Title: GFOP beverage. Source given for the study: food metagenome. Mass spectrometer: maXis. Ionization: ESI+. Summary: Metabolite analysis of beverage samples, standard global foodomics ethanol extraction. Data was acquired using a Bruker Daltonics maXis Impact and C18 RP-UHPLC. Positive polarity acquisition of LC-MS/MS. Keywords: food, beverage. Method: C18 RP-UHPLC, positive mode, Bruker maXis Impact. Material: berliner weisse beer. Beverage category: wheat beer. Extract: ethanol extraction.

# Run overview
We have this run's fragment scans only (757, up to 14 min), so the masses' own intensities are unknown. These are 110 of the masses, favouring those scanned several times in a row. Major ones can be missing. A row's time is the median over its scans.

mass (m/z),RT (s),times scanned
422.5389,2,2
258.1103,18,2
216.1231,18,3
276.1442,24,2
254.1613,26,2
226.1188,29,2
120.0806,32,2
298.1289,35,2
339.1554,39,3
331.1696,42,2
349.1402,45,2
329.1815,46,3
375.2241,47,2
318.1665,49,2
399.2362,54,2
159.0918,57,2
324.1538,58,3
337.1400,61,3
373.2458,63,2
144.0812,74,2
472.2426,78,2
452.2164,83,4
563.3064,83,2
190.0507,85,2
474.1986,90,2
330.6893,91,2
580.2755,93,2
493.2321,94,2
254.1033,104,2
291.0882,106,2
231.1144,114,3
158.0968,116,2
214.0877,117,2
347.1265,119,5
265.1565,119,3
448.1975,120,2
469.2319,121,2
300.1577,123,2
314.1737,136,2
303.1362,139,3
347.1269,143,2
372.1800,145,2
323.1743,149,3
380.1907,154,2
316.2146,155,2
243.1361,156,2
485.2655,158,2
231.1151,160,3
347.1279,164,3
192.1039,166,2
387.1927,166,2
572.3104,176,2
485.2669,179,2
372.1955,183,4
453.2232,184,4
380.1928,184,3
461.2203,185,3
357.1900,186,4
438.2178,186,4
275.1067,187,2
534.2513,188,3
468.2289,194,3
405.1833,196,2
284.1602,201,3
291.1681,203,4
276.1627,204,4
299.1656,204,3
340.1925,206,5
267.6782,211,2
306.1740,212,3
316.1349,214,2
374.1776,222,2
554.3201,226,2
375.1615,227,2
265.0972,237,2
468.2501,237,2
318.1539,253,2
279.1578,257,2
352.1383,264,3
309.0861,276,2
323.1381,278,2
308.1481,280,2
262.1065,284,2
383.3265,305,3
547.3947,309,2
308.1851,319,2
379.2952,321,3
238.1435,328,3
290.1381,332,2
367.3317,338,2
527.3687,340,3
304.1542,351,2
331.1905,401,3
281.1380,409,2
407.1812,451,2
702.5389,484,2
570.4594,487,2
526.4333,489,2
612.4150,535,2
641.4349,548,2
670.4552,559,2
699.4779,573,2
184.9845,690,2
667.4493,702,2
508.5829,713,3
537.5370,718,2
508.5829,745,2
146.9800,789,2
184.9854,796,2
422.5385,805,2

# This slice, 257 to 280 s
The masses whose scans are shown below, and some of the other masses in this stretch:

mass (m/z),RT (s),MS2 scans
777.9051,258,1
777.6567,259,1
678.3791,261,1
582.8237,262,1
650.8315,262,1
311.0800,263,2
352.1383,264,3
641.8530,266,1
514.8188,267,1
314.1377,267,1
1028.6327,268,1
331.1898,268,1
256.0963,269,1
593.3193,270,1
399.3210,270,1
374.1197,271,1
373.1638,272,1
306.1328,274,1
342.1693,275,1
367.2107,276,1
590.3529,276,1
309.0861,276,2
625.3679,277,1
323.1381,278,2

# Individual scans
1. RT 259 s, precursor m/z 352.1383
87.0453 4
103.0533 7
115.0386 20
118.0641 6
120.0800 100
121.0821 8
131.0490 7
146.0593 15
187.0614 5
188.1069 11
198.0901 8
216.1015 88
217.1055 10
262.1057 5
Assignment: Ion C17H22NO7+, likely [M+H]+ of C17H21NO7; structure open. Class: Carboxylic acids and derivatives.

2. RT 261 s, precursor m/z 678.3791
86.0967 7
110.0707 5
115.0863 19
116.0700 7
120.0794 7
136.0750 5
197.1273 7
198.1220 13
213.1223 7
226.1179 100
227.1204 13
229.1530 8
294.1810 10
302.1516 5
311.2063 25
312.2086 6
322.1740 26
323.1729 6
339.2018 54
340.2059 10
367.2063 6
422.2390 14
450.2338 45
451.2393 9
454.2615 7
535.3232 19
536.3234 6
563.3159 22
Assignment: Fragment formulas: 294.1810 C15H24N3O3+, 226.1179 C10H16N3O3+, 115.0863 C5H11N2O+. Ion C32H52N7O9+, likely [M+H]+ of C32H51N7O9; structure open.
Structure candidates for C32H51N7O9 [M+H]+, most likely first:
- 0.09 CCC(C)C(NC(=O)C(CCC(N)=O)NC(=O)C1CCCN1C(=O)C(NC(=O)C1CCC(=O)N1)C(C)CC)C(=O)N1CCCC1C(=O)O (in silico)
- 0.04 CCC(C)C(NC(=O)C(CCC(N)=O)NC(=O)C1CCCN1C(=O)C(CC(C)C)NC(=O)C1CCC(=O)N1)C(=O)N1CCCC1C(=O)O (in silico)
- 0.87 not listed

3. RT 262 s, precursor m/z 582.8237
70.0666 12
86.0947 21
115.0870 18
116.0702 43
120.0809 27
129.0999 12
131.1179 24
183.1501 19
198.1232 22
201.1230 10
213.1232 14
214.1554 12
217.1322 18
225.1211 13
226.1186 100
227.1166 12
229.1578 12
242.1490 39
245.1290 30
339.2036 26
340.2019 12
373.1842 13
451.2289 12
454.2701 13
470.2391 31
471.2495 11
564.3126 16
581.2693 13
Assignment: Low-mass fragments fit 120.0809 C8H10N+, 116.0702 C5H10NO2+, 115.0870 C5H11N2O+, 70.0666 C4H8N+. Often a marker: 120.0809 (phenylalanine immonium); isomers are possible. No formula scored well. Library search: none.

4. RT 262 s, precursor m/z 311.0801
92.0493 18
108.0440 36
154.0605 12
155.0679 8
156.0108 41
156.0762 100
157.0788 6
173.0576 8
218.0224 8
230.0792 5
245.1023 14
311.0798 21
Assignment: Fragment formulas: 156.0762 C6H10N3O2+, 156.0108 C6H6NO2S+, 108.0440 C6H6NO+, 92.0493 C6H6N+. [M+H]+ of C12H14N4O4S, probably Sulfadimethoxine, COc1cc(NS(=O)(=O)c2ccc(N)cc2)nc(OC)n1.
Structure candidates for C12H14N4O4S [M+H]+, most likely first:
- 0.79 Sulfadimethoxine, COc1cc(NS(=O)(=O)c2ccc(N)cc2)nc(OC)n1
- 0.09 sulphamoprine, COc1cc(OC)nc(NS(=O)(=O)c2ccc(N)cc2)n1
- 0.05 Sulfadoxine, COc1ncnc(NS(=O)(=O)c2ccc(N)cc2)c1OC
- 0.07 not listed

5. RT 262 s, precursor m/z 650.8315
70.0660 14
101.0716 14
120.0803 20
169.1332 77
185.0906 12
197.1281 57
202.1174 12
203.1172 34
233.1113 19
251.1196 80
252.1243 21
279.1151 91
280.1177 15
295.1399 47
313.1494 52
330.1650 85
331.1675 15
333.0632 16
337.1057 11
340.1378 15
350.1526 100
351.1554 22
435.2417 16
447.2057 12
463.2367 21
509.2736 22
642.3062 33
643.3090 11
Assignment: Low-mass fragments fit 101.0716 C4H9N2O+, 70.0660 C4H8N+. No formula scored well. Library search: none.

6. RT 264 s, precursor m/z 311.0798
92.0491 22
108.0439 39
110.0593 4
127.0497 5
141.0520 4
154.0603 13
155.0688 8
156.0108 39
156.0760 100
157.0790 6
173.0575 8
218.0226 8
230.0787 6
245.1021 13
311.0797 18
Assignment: Assigned product ions: 156.0760 C6H10N3O2+, 156.0108 C6H6NO2S+. [M+H]+ of C12H14N4O4S, probably Sulfadimethoxine, COc1cc(NS(=O)(=O)c2ccc(N)cc2)nc(OC)n1. Class: Benzene and substituted derivatives.
Structure candidates for C12H14N4O4S [M+H]+, most likely first:
- 0.79 Sulfadimethoxine, COc1cc(NS(=O)(=O)c2ccc(N)cc2)nc(OC)n1
- 0.09 sulphamoprine, COc1cc(OC)nc(NS(=O)(=O)c2ccc(N)cc2)n1
- 0.05 Sulfadoxine, COc1ncnc(NS(=O)(=O)c2ccc(N)cc2)c1OC
- 0.07 not listed

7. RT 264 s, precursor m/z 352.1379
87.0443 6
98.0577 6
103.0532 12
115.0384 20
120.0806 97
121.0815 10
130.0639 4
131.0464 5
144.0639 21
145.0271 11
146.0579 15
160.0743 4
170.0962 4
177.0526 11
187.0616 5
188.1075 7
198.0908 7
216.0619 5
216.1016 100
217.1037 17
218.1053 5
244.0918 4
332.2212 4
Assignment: Ion C17H22NO7+, likely [M+H]+ of C17H21NO7; structure open.

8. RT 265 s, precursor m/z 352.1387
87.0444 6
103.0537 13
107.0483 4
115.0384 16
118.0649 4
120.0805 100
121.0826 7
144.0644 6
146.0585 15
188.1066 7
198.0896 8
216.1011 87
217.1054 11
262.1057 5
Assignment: Assigned product ions: 216.1011 C13H14NO2+, 198.0896 C13H12NO+, 146.0585 C9H8NO+, 120.0805 C8H10N+, 115.0384 C5H7O3+, 103.0537 C8H7+. Ion C17H22NO7+, likely [M+H]+ of C17H21NO7; structure open.

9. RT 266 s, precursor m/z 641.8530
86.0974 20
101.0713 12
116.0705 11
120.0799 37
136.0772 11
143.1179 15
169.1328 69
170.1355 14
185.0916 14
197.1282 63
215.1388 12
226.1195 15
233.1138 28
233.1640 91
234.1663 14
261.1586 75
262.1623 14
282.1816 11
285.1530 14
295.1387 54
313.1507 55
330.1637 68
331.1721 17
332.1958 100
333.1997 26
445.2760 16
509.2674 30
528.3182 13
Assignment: Low-mass fragments fit 116.0705 C5H10NO2+, 101.0713 C4H9N2O+, 86.0974 C5H12N+. Often a marker: 86.0974 (leucine or isoleucine immonium); isomers are possible. No formula scored well. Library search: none.

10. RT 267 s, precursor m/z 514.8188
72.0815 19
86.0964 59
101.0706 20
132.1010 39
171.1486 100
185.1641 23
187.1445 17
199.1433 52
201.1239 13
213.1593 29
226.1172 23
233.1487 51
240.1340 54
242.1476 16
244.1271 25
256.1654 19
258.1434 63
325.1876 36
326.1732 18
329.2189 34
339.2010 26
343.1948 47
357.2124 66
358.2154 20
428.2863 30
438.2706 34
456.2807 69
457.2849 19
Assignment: Low-mass fragments fit 101.0706 C4H9N2O+, 86.0964 C5H12N+, 72.0815 C4H10N+. Often a marker: 86.0964 (leucine or isoleucine immonium); isomers are possible. No formula scored well. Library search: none.

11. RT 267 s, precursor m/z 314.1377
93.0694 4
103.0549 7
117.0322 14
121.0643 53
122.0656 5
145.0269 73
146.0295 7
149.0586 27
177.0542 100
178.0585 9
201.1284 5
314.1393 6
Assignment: Neutral formula C18H19NO4 ([M+H]+); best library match feruloyltyramine, SMILES COc1cc(C=CC(=O)NCCc2ccc(O)cc2)ccc1O. No standard was run, so an isomer is possible.

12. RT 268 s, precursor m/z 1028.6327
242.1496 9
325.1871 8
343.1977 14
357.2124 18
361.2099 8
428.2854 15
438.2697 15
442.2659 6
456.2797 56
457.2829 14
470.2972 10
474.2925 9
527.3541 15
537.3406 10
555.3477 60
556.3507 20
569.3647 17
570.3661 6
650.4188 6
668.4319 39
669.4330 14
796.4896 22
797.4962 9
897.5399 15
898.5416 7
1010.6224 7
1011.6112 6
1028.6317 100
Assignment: Precursor loses NH3 to 1011.6112, H2O to 1010.6224. Ion C47H86N11O14+, likely [M+H]+ of C47H85N11O14; structure open.

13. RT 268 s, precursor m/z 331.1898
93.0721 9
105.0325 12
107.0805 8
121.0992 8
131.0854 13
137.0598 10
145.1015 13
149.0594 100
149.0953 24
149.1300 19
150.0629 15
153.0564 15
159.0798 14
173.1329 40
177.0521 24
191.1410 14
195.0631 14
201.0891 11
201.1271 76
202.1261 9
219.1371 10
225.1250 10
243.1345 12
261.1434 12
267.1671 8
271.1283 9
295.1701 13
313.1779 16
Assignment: Precursor loses H2O to 313.1779, 2 H2O to 295.1701. Fragments: 201.1271 C14H17O+, 173.1329 C13H17+, 149.0953 C10H13O+, 149.0594 C9H9O2+. Ion C20H27O4+, likely [M+H]+ of C20H26O4; structure open.

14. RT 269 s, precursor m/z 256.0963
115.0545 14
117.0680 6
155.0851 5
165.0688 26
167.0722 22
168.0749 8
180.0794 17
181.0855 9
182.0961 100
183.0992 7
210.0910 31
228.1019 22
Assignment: Precursor loses CO to 228.1019, CH2O2 to 210.0910, C2H2O3 to 182.0961. Tentatively O=Cc1ccc2n1C(Cc1ccccc1)C(=O)OC2 (C15H13NO3, [M+H]+).
Structure candidates for C15H13NO3 [M+H]+, most likely first:
- 0.63 O=Cc1ccc2n1C(Cc1ccccc1)C(=O)OC2
- 0.04 O=C(O)Cc1cc2c([nH]1)C(=O)c1ccccc1CC2
- 0.33 not listed

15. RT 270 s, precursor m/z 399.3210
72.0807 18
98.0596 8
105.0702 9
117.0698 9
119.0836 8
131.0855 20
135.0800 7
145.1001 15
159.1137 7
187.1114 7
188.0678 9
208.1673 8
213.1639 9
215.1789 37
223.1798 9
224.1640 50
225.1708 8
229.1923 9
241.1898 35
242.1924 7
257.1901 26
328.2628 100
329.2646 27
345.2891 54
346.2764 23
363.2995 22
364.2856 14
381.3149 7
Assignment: Ion C22H43N2O4+, likely [M+H]+ of C22H42N2O4; structure open.

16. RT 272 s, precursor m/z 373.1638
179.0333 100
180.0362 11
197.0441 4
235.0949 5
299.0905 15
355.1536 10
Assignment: Ion C21H25O6+, likely [M+H]+ of C21H24O6; structure open.

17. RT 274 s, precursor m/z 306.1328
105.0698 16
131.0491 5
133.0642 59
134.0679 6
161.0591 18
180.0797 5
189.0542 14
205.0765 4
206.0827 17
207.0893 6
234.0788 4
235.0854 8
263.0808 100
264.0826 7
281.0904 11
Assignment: Ranked ion formulas (unconfirmed): C16H20NO5+ 0.90. Top candidate: [M+H]+ of C16H19NO5. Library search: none.

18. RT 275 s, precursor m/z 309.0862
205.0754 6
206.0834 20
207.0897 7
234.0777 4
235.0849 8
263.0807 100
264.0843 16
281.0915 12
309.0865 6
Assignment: Precursor loses CO to 281.0915, CH2O2 to 263.0807. Assigned product ions: 281.0915 C16H13N2O3+, 263.0807 C16H11N2O2+, 235.0849 C15H11N2O+, 205.0754 C14H9N2+. [M+H]+ of C17H12N2O4, probably Flazin, O=C(O)c1cc2c([nH]c3ccccc32)c(-c2ccc(CO)o2)n1. Class: Harmala alkaloids.
Structure candidates for C17H12N2O4 [M+H]+, most likely first:
- 0.81 Flazin, O=C(O)c1cc2c([nH]c3ccccc32)c(-c2ccc(CO)o2)n1
- 0.19 not listed

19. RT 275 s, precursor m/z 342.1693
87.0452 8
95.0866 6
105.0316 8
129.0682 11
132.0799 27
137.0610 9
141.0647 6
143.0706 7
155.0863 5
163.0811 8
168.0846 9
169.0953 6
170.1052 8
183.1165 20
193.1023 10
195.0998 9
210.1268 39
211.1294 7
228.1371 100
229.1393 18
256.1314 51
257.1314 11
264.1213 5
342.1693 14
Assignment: Precursor loses C5H8O4 to 210.1268. Fragments: 256.1314 C16H18NO2+, 228.1371 C15H18NO+, 210.1268 C15H16N+, 132.0799 C9H10N+. Best ion formula, uncertain: C20H24NO4+.

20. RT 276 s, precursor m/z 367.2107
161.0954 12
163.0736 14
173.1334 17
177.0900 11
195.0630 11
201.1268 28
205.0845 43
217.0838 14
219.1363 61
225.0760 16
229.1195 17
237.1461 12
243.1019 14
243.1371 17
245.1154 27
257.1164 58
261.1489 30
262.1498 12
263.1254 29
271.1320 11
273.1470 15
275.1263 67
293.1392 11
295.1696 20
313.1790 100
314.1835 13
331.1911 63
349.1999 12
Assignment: Ion C20H31O6+, likely [M+H]+ of C20H30O6; structure open.

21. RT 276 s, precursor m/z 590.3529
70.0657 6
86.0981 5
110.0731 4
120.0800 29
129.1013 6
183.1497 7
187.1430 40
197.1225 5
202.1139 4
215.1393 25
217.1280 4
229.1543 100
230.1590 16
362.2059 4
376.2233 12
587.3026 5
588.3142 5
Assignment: Ion C30H48N5O7+, likely [M+H]+ of C30H47N5O7; structure open.

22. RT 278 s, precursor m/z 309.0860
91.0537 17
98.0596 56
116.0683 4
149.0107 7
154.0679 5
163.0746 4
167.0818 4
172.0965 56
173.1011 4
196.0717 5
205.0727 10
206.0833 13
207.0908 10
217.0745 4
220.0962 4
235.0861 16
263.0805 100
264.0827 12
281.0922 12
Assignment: Precursor loses CO to 281.0922, CH2O2 to 263.0805, C2H2O3 to 235.0861. [M+H]+ of C17H12N2O4, probably Flazin, O=C(O)c1cc2c([nH]c3ccccc32)c(-c2ccc(CO)o2)n1. Class: Harmala alkaloids. A better scan would help confirm this.
Structure candidates for C17H12N2O4 [M+H]+, most likely first:
- 0.77 Flazin, O=C(O)c1cc2c([nH]c3ccccc32)c(-c2ccc(CO)o2)n1
- 0.23 not listed

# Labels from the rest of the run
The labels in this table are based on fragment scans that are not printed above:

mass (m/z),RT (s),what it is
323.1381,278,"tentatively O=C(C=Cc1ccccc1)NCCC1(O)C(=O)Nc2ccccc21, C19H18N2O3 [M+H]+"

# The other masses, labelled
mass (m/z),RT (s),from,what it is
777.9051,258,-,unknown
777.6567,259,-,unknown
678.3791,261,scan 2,probably C32H51N7O9 [M+H]+
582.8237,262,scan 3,unknown
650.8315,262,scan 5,unknown
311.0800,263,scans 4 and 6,"likely Sulfadimethoxine, C12H14N4O4S [M+H]+, often an added standard"
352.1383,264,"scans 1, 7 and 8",probably C17H21NO7 [M+H]+
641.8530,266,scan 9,unknown
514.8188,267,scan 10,unknown
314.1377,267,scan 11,"putatively feruloyltyramine, C18H19NO4 [M+H]+"
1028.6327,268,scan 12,probably C47H85N11O14 [M+H]+
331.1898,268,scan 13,probably C20H26O4 [M+H]+
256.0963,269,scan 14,"tentatively O=Cc1ccc2n1C(Cc1ccccc1)C(=O)OC2, C15H13NO3 [M+H]+"
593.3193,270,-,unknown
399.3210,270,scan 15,probably C22H42N2O4 [M+H]+
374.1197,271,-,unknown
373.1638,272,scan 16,probably C21H24O6 [M+H]+
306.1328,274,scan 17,unknown
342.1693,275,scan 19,tentatively C20H24NO4+
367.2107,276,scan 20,probably C20H30O6 [M+H]+
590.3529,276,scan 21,probably C30H47N5O7 [M+H]+
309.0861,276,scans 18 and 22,"likely Flazin, C17H12N2O4 [M+H]+"
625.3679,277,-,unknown